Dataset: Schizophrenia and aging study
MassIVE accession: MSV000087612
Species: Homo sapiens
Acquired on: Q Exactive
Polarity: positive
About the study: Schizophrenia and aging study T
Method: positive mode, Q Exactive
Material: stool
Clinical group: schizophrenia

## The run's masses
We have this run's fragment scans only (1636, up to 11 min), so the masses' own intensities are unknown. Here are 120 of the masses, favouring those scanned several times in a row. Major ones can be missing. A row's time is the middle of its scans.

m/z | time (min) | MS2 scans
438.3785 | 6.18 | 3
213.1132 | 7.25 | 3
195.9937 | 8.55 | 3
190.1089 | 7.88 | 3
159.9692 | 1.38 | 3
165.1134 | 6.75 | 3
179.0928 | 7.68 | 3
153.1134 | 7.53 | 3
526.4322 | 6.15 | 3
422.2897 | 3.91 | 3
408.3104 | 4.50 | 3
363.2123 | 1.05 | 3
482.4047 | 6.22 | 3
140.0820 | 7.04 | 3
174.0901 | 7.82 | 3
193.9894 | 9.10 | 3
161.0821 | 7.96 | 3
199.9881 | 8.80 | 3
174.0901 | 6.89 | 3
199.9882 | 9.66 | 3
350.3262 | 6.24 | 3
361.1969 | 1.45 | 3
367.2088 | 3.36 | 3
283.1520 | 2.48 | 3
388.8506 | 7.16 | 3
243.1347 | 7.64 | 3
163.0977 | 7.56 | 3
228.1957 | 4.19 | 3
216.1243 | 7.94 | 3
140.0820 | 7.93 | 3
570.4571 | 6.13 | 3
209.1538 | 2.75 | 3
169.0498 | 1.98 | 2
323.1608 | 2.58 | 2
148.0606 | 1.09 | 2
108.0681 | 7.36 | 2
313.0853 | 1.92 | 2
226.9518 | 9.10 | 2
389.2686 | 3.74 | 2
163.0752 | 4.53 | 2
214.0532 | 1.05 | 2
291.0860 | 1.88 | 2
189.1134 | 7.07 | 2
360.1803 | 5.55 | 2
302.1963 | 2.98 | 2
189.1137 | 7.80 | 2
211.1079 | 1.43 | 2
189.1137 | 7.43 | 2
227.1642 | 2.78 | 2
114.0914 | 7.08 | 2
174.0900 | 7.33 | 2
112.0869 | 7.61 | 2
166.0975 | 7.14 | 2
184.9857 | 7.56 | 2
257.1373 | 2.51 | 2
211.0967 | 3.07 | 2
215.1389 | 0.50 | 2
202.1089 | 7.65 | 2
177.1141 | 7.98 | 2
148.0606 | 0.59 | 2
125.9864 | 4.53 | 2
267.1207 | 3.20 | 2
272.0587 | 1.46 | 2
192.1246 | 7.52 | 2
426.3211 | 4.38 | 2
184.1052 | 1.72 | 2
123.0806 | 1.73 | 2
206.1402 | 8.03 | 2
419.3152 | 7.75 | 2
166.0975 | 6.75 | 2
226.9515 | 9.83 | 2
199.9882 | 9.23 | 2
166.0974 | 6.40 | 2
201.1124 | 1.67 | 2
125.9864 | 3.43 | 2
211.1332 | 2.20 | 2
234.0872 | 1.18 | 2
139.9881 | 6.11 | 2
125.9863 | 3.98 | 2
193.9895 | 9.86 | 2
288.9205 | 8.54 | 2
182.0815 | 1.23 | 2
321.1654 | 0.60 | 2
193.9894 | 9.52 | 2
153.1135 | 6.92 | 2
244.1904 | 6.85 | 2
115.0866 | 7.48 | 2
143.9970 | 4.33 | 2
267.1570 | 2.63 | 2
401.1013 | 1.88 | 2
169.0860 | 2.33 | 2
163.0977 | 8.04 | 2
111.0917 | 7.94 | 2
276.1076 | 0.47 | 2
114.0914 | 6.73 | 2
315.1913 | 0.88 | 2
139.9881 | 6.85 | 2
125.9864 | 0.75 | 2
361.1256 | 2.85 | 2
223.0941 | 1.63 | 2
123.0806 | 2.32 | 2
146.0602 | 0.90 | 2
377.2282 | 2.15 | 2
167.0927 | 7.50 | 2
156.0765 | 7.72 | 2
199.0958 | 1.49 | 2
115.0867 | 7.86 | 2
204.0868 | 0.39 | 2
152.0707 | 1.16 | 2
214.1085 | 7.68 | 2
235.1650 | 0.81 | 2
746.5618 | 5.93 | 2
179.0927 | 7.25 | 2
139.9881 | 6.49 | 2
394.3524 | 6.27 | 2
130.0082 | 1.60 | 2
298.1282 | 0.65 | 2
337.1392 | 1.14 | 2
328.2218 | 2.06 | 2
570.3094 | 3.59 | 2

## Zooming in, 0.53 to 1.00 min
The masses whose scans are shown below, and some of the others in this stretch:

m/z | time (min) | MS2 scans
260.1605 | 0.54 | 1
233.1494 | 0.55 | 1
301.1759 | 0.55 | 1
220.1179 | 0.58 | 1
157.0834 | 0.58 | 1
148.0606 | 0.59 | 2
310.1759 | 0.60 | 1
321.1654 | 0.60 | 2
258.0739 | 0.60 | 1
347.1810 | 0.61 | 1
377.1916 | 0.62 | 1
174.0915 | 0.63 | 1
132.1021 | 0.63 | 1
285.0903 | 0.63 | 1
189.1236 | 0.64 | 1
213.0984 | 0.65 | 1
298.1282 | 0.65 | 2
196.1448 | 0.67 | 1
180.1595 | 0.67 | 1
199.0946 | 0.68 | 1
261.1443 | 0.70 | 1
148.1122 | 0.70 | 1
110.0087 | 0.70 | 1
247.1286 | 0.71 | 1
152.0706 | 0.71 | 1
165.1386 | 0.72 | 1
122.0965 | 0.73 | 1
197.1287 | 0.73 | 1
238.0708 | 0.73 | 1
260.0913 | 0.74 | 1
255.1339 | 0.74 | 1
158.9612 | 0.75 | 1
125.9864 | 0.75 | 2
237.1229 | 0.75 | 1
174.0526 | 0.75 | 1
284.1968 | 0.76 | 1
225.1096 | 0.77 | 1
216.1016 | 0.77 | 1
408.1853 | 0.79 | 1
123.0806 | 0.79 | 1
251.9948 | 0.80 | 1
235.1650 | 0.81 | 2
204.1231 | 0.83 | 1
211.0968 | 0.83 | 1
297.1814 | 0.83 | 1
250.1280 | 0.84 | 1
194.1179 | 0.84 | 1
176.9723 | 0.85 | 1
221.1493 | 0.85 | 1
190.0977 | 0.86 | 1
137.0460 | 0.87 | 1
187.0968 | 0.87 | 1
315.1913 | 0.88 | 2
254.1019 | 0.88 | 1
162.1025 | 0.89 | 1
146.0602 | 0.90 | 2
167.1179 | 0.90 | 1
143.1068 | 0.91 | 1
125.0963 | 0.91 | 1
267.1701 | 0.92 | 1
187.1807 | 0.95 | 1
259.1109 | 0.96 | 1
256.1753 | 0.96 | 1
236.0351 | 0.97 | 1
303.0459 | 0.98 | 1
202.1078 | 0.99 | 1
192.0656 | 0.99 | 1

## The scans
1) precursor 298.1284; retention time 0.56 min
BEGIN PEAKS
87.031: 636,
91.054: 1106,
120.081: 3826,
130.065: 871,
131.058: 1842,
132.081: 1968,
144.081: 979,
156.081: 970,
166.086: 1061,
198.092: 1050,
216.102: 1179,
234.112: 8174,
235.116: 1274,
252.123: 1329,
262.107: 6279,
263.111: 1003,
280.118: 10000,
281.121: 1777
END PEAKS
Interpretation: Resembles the [M+H]+ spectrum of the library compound (O=CC(NC(Cc1ccccc1)C(=O)O)C(O)C(O)C(O)CO, m/z 328.1391); the precursor differs by -CH2O. That gives C14H19NO6 ([M+H]+). The formula is firmer than the structure.
Peak formulas, by exact mass: 91.054 C7H7+ | 120.081 C8H10N+ | 130.065 C9H8N+ | 132.081 C9H10N+ | 144.081 C10H10N+ | 156.081 C11H10N+ | 166.086 C9H12NO2+ | 198.092 C13H12NO+ | 216.102 C13H14NO2+ | 234.112 C13H16NO3+ (loss of CH2O2 + H2O) | 252.123 C13H18NO4+ (loss of CH2O2) | 262.107 C14H16NO4+ (loss of 2 H2O) | 280.118 C14H18NO5+ (loss of H2O)

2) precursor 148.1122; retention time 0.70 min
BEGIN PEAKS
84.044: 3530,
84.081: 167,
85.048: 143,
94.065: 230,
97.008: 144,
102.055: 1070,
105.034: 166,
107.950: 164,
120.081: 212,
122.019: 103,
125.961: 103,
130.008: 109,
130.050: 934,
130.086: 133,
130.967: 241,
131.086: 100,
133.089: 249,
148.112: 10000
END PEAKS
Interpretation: Tentative composition C10H14N+. This spectrum alone may not be enough to confirm it.

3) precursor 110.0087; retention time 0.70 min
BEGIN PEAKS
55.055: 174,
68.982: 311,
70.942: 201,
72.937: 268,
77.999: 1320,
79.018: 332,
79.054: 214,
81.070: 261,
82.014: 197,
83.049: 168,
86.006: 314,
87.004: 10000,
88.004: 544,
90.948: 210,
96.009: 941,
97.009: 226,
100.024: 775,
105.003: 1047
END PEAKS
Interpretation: Reads as magnesium adduct ion (MgC3H4NO2+).

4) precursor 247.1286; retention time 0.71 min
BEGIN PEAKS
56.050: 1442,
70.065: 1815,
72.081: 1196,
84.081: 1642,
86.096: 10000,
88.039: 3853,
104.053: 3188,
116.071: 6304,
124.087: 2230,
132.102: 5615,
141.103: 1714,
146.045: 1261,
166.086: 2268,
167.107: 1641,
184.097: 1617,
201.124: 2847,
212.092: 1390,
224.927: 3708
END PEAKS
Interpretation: Tentatively Asp-Ile, CCC(C)C(NC(=O)C(N)CC(=O)O)C(=O)O or a related isomer (C10H18N2O5, [M+H]+). Likely class: Carboxylic acids and derivatives.
Peak formulas, by exact mass: 56.050 C3H6N+ | 70.065 C4H8N+ | 72.081 C4H10N+ | 84.081 C5H10N+ | 86.096 C5H12N+ | 88.039 C3H6NO2+ | 116.071 C5H10NO2+ | 132.102 C6H14NO2+ | 141.103 C7H13N2O+ | 146.045 C5H8NO4+ | 166.086 C9H12NO2+ | 184.097 C9H14NO3+ (loss of CH5NO2) | 201.124 C9H17N2O3+ (loss of CH2O2) | 212.092 C10H14NO4+ (loss of H2O + NH3)

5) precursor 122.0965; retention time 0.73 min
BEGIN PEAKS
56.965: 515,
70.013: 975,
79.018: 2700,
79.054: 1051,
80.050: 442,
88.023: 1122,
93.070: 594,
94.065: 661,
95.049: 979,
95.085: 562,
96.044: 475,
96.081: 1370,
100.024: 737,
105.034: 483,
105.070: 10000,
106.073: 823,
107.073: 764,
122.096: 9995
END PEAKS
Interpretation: Ion C8H12N+, likely [M+H]+ of C8H11N; structure open.
Peak formulas, by exact mass: 79.054 C6H7+ (loss of C2H5N) | 80.050 C5H6N+ (loss of C3H6) | 93.070 C7H9+ (loss of CH3N) | 94.065 C6H8N+ (loss of C2H4) | 95.085 C7H11+ (loss of HCN) | 96.081 C6H10N+ (loss of C2H2) | 105.070 C8H9+ (loss of NH3) | 122.096 C8H12N+ (precursor)
Ranked candidates for C8H11N [M+H]+: Phenethylamine, NCCc1ccccc1: 15% | 2,6-Xylidine, Cc1cccc(C)c1N: 6% | not listed: 79%

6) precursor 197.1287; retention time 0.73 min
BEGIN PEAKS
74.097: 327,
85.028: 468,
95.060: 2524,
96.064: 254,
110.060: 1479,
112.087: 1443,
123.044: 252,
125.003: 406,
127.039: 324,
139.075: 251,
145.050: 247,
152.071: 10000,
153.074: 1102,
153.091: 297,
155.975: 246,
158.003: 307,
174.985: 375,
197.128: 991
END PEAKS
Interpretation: Tentative composition C10H17N2O2+. This scan alone may not settle the call.
Peak formulas, by exact mass: 85.028 C4H5O2+ | 95.060 C5H7N2+ | 110.060 C6H8NO+ (loss of C4H9NO) | 152.071 C8H10NO2+ (loss of C2H7N) | 197.128 C10H17N2O2+ (precursor)

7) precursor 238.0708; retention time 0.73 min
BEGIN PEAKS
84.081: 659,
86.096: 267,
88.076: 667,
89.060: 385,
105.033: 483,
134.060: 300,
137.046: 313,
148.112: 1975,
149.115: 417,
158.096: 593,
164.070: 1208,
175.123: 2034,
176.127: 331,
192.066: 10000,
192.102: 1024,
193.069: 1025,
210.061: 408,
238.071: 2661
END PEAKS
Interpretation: Ion C11H12NO5+, likely [M+H]+ of C11H11NO5; structure open.
Peak formulas, by exact mass: 105.033 C7H5O+ | 164.070 C9H10NO2+ (loss of C2H2O3) | 192.066 C10H10NO3+ (loss of CH2O2) | 238.071 C11H12NO5+ (precursor)

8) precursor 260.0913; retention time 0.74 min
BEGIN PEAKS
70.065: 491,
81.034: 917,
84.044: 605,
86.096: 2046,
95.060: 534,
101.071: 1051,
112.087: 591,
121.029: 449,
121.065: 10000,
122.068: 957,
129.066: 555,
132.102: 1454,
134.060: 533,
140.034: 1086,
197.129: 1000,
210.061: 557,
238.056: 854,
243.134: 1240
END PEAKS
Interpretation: Ion C14H14NO4+, likely [M+H]+ of C14H13NO4; structure open.
Peak formulas, by exact mass: 70.065 C4H8N+ | 81.034 C5H5O+ | 84.044 C4H6NO+ | 121.029 C7H5O2+ | 121.065 C8H9O+ | 134.060 C8H8NO+ | 140.034 C6H6NO3+

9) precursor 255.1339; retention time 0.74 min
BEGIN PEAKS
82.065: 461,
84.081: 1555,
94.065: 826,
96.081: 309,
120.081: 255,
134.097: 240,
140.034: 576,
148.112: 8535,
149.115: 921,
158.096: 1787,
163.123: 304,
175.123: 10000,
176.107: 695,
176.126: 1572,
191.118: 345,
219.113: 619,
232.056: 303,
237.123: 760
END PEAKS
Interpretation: [M+H]+ of C12H18N2O4; best candidate, uncertain: pyrraline, NC(CCCCn1c(C=O)ccc1CO)C(=O)O. Likely class: Carboxylic acids and derivatives.
Peak formulas, by exact mass: 82.065 C5H8N+ | 84.081 C5H10N+ | 94.065 C6H8N+ | 140.034 C6H6NO3+ | 148.112 C10H14N+ | 158.096 C11H12N+ | 175.123 C11H15N2+ (loss of CH4O4) | 176.107 C11H14NO+ (loss of CH5NO3) | 219.113 C12H15N2O2+ (loss of 2 H2O) | 237.123 C12H17N2O3+ (loss of H2O)
Ranked candidates for C12H18N2O4 [M+H]+: pyrraline, NC(CCCCn1c(C=O)ccc1CO)C(=O)O: 69% | NC(CCCCc1cc(CO)[nH]c1C=O)C(=O)O: 4% | not listed: 27%

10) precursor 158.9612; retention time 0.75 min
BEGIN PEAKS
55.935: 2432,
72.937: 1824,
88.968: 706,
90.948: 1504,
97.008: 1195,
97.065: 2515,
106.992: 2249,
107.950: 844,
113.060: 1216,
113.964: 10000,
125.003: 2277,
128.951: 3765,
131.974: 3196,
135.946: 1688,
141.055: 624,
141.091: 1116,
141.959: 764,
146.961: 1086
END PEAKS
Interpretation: Likely inorganic or metal-containing ion.

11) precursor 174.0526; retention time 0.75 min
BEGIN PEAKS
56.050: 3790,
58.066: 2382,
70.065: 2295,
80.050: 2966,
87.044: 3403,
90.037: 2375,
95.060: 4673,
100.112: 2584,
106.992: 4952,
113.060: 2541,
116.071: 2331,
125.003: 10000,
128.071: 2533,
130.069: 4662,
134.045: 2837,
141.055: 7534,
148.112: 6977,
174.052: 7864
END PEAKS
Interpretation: The ion is C8H9NNaO2+. This ion alone may not settle the call.

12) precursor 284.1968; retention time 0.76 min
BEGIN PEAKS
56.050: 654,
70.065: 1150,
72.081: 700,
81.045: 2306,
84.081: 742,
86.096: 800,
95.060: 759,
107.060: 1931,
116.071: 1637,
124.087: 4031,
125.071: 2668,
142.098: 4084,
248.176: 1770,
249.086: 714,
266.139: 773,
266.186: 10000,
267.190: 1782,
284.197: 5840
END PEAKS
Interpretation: Ion C14H26N3O3+, likely [M+H]+ of C14H25N3O3; structure open.
Peak formulas, by exact mass: 56.050 C3H6N+ | 70.065 C4H8N+ | 72.081 C4H10N+ | 81.045 C4H5N2+ | 84.081 C5H10N+ | 86.096 C5H12N+ | 95.060 C5H7N2+ | 107.060 C6H7N2+ | 116.071 C5H10NO2+ | 124.087 C6H10N3+ | 125.071 C6H9N2O+ | 142.098 C6H12N3O+ | 248.176 C14H22N3O+ (loss of 2 H2O) | 266.186 C14H24N3O2+ (loss of H2O) | 284.197 C14H26N3O3+ (precursor)
Ranked candidates for C14H25N3O3 [M+H]+: CCCCCC(O)CC(=O)NC(CO)Cc1cnc[nH]1 (in silico): 7% | CCC(O)CCCCC(=O)NC(CO)Cc1cnc[nH]1 (in silico): 3% | O=C(CCCCCCCO)NC(CO)Cc1cnc[nH]1 (in silico): 3% | not listed: 87%

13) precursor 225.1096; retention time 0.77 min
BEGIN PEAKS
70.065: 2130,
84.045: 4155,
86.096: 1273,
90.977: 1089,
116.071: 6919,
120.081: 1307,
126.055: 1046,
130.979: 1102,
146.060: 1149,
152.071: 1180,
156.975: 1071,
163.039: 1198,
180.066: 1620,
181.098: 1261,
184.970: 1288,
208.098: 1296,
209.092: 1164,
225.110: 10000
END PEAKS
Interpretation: By mass alone: 152.071 C8H10NO2+, 120.081 C8H10N+, 116.071 C5H10NO2+, 86.096 C5H12N+, 70.065 C4H8N+. Often a marker: 120.081 (phenylalanine immonium), 86.096 (leucine or isoleucine immonium), 70.065 (proline immonium); isomers are possible.

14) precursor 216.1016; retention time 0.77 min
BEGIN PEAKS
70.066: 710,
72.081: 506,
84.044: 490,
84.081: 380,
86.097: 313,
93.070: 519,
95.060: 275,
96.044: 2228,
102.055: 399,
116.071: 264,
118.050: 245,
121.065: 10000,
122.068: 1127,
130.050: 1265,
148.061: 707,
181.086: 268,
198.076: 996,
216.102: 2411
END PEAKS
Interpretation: Tentative composition C13H14NO2+.
Peak formulas, by exact mass: 70.066 C4H8N+ | 84.044 C4H6NO+ | 93.070 C7H9+ | 96.044 C5H6NO+ | 121.065 C8H9O+ (loss of C5H5NO) | 216.102 C13H14NO2+ (precursor)

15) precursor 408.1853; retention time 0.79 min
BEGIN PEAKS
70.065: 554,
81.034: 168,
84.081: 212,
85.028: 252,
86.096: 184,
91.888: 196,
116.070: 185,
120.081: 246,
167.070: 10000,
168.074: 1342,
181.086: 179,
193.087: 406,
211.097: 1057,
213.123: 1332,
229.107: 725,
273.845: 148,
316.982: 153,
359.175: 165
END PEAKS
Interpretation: Tentatively COc1cc(CC(O)CO)cc(OC)c1OC1OC(CO)C(O)C(O)C1O or a related isomer (C17H26O10, [M+NH4]+).
Peak formulas, by exact mass: 167.070 C9H11O3+ | 193.087 C11H13O3+ | 211.097 C11H15O4+ | 229.107 C11H17O5+

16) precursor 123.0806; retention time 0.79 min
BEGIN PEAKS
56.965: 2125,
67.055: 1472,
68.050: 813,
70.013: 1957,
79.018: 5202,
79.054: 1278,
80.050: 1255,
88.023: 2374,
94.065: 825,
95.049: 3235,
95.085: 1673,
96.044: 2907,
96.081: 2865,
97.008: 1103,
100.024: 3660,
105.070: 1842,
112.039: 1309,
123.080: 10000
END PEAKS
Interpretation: Ion C8H11O+, likely [M+H]+ of C8H10O; structure open.

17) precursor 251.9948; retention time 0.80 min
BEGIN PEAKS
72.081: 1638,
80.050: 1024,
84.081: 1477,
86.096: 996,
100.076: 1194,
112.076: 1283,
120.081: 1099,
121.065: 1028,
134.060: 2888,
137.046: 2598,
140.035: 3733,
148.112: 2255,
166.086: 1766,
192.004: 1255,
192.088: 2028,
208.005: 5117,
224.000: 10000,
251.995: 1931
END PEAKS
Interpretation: Precursor loses CO to 224.000, CO2 to 208.005.

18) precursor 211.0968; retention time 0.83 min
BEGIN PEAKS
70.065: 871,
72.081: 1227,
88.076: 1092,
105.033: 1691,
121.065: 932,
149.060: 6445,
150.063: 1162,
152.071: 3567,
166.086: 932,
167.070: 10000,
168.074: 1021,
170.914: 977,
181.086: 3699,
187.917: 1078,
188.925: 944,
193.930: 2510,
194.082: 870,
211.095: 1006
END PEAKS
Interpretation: Tentative composition C11H15O4+. May be an in-source fragment.
Peak formulas, by exact mass: 105.033 C7H5O+ | 121.065 C8H9O+ (loss of C3H6O3) | 149.060 C9H9O2+ (loss of C2H6O2) | 167.070 C9H11O3+ (loss of C2H4O) | 181.086 C10H13O3+ (loss of CH2O) | 211.095 C11H15O4+ (precursor)

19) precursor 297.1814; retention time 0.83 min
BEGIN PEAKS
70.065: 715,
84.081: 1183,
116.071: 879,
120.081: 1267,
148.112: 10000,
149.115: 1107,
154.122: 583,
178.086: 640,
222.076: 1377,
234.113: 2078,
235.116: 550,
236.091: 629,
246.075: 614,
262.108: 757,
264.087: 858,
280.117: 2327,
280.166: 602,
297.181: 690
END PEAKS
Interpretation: By mass alone: 148.112 C10H14N+, 120.081 C8H10N+, 116.071 C5H10NO2+, 84.081 C5H10N+, 70.065 C4H8N+.

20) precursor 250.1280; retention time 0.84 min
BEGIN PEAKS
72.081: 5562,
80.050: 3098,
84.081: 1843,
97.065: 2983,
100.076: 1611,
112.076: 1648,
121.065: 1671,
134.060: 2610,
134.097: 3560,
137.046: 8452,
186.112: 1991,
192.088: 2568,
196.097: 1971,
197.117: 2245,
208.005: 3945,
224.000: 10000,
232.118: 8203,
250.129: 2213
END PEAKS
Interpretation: Precursor loses H2O to 232.118, 3 H2O to 196.097, CH2O2 + H2O to 186.112. By mass alone: 134.097 C9H12N+, 121.065 C8H9O+, 112.076 C6H10NO+, 100.076 C5H10NO+, 97.065 C6H9O+, 84.081 C5H10N+, 80.050 C5H6N+, 72.081 C4H10N+. Often a marker: 84.081 (lysine or pipecolate immonium); isomers are possible.

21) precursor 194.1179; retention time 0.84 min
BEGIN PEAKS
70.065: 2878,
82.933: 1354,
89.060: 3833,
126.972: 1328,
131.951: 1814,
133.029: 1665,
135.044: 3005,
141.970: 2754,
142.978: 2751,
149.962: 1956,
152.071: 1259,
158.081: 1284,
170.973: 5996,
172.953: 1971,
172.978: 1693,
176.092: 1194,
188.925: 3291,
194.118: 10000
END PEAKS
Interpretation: Tentative composition C11H16NO2+. This scan alone may not settle the call. Some main peaks are unassigned, so the spectrum may be mixed.

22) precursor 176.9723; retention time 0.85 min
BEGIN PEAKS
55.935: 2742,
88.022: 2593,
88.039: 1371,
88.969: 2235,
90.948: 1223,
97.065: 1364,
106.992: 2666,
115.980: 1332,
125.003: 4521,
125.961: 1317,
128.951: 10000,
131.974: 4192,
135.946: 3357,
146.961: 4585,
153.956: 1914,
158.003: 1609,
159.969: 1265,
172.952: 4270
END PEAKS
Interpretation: Likely inorganic or metal-containing ion.

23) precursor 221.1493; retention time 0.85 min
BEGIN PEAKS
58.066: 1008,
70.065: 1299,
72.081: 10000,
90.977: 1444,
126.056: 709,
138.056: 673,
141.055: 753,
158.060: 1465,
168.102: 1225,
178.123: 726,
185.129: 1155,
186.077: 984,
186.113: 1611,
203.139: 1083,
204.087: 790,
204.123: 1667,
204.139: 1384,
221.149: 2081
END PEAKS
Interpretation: The ion is C9H21N2O4+.
Peak formulas, by exact mass: 58.066 C3H8N+ | 70.065 C4H8N+ | 72.081 C4H10N+ | 126.056 C6H8NO2+ | 168.102 C9H14NO2+ (loss of 2 H2O + NH3) | 185.129 C9H17N2O2+ (loss of 2 H2O) | 186.113 C9H16NO3+ (loss of H2O + NH3) | 203.139 C9H19N2O3+ (loss of H2O) | 204.123 C9H18NO4+ (loss of NH3) | 221.149 C9H21N2O4+ (precursor)

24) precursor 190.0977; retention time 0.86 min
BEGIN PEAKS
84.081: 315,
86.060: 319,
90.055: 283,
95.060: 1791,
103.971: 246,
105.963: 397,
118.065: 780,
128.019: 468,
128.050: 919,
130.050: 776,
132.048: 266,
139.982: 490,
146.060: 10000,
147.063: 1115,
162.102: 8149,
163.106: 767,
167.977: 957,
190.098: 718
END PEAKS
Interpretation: Precursor loses CO to 162.102. Ranked ion formulas (unconfirmed): C10H12N3O+ 0.71. The first would be C10H11N3O as [M+H]+. If C10H12N3O+: peaks explained: 162.102 C9H12N3+, 146.060 C9H8NO+, 128.050 C9H6N+, 118.065 C8H8N+, 95.060 C5H7N2+.

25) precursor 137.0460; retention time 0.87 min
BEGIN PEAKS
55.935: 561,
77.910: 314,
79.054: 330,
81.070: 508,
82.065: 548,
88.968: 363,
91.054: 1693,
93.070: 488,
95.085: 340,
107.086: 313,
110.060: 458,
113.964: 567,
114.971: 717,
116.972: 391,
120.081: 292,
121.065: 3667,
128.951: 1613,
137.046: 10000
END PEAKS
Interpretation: Tentative composition C5H5N4O+.

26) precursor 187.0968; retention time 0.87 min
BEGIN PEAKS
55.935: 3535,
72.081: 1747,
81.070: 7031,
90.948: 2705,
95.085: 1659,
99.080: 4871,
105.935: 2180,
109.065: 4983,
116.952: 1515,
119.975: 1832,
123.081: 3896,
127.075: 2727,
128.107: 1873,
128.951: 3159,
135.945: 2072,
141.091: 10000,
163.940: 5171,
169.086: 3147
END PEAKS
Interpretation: Precursor loses H2O to 169.086, CH2O2 to 141.091, C2H4O2 to 127.075, CH2O2 + H2O to 123.081. By mass alone: 141.091 C8H13O2+, 127.075 C7H11O2+, 123.081 C8H11O+, 109.065 C7H9O+, 99.080 C6H11O+, 95.085 C7H11+, 81.070 C6H9+.

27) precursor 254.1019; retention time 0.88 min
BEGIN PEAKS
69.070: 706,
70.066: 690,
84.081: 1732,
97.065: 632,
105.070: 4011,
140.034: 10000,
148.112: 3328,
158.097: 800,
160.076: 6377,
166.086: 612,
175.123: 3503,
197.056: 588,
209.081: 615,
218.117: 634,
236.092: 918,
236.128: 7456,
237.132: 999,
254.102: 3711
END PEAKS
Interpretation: Tentative composition C12H16NO5+.
Peak formulas, by exact mass: 69.070 C5H9+ | 70.066 C4H8N+ | 84.081 C5H10N+ | 97.065 C6H9O+ | 105.070 C8H9+ | 140.034 C6H6NO3+ | 148.112 C10H14N+ | 158.097 C11H12N+ (loss of CH4O5) | 160.076 C10H10NO+ (loss of C2H6O4) | 166.086 C9H12NO2+ (loss of C3H4O3) | 209.081 C11H13O4+ (loss of CH3NO) | 236.092 C12H14NO4+ (loss of H2O) | 254.102 C12H16NO5+ (precursor)

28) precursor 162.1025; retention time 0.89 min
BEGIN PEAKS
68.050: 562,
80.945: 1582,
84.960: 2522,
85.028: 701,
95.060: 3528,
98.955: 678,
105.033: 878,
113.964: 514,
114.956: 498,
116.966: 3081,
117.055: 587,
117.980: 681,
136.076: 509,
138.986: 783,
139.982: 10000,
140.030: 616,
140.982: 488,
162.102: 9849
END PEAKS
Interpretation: Tentative composition C9H12N3+. This spectrum alone may not be enough to confirm it. Some main peaks are unassigned, so the spectrum may be mixed.

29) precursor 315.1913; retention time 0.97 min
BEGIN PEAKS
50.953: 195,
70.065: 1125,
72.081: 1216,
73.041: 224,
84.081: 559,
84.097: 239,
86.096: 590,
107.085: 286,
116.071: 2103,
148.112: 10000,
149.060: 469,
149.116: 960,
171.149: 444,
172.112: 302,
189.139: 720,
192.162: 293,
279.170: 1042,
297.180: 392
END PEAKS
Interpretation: Tentative composition C15H27N2O5+. This ion alone may not settle the call.
Peak formulas, by exact mass: 70.065 C4H8N+ | 72.081 C4H10N+ | 84.081 C5H10N+ | 86.096 C5H12N+ | 116.071 C5H10NO2+ | 148.112 C10H14N+ | 149.060 C9H9O2+ | 171.149 C9H19N2O+ | 189.139 C12H17N2+ | 279.170 C15H23N2O3+ (loss of 2 H2O)

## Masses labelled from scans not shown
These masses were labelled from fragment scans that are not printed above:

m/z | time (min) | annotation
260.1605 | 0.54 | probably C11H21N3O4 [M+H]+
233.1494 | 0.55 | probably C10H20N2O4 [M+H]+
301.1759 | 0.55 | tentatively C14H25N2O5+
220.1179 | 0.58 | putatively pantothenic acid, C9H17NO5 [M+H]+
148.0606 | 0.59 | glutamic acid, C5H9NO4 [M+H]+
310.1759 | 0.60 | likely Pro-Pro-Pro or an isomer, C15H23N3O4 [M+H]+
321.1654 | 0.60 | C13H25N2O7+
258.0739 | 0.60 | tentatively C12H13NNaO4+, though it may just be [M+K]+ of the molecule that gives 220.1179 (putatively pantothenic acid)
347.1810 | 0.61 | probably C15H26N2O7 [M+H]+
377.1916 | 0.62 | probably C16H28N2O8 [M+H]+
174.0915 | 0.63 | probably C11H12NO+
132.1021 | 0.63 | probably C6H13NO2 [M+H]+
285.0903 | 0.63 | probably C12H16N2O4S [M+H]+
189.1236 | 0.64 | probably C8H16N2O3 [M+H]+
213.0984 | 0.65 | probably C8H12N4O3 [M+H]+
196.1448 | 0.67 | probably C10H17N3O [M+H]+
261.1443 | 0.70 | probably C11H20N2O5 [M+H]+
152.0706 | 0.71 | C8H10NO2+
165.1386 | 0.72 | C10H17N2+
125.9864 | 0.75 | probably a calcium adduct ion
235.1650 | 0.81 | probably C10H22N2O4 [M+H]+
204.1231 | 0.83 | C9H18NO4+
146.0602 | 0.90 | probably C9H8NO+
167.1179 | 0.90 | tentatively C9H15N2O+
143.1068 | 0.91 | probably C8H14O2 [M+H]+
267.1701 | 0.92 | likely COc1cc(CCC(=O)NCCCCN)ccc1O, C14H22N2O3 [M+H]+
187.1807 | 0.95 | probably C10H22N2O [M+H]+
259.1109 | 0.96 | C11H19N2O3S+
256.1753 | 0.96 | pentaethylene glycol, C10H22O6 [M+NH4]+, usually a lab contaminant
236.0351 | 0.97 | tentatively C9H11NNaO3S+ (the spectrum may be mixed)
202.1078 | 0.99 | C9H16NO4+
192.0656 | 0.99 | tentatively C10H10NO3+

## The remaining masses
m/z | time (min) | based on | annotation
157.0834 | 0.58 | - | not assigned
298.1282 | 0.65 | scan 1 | probably C14H19NO6 [M+H]+
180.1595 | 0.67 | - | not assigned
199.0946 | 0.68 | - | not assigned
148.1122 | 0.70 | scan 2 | tentatively C10H14N+
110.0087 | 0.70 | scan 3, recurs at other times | probably a magnesium adduct ion (perhaps background, or a peak's tail)
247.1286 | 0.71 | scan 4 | tentatively Asp-Ile or an isomer, C10H18N2O5 [M+H]+
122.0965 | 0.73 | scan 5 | probably C8H11N [M+H]+
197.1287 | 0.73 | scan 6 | tentatively C10H17N2O2+
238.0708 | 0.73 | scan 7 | probably C11H11NO5 [M+H]+
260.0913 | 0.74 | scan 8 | probably C14H13NO4 [M+H]+
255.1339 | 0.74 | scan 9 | tentatively pyrraline, C12H18N2O4 [M+H]+
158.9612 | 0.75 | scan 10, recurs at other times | probably an inorganic or metal-containing ion (perhaps background, or a peak's tail)
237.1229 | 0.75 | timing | probably [M+H-H2O]+ of the molecule that gives 255.1339 (tentatively pyrraline)
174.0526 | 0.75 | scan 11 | probably C8H9NNaO2+
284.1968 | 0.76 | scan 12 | probably C14H25N3O3 [M+H]+
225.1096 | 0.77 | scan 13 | not assigned
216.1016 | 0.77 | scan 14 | tentatively C13H14NO2+
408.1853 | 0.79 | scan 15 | tentatively COc1cc(CC(O)CO)cc(OC)c1OC1OC(CO)C(O)C(O)C1O or an isomer, C17H26O10 [M+NH4]+
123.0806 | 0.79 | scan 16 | probably C8H10O [M+H]+
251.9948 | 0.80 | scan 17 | not assigned
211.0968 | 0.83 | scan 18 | tentatively C11H15O4+
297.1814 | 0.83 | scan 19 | not assigned
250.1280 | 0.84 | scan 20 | not assigned
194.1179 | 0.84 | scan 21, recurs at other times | tentatively C11H16NO2+ (the spectrum may be mixed) (perhaps background, or a peak's tail)
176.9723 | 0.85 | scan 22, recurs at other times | probably an inorganic or metal-containing ion (perhaps background, or a peak's tail)
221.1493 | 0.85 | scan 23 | C9H21N2O4+
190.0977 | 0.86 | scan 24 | not assigned
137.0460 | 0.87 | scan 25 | tentatively C5H5N4O+
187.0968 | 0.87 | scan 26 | not assigned
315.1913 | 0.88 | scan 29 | tentatively C15H27N2O5+
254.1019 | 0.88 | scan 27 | tentatively C12H16NO5+
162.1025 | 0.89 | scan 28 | tentatively C9H12N3+ (the spectrum may be mixed)
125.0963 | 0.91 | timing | probably [M+H-H2O]+ of the molecule that gives 143.1068 (C8H14O2)
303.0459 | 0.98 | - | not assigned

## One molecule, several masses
- At 0.74 min, 2 masses probably come from one molecule, tentatively pyrraline (C12H18N2O4): 255.1339 [M+H]+ and 237.1229 [M+H-H2O]+.
- At 0.91 min, 2 masses probably come from one molecule, C8H14O2: 143.1068 [M+H]+ and 125.0963 [M+H-H2O]+.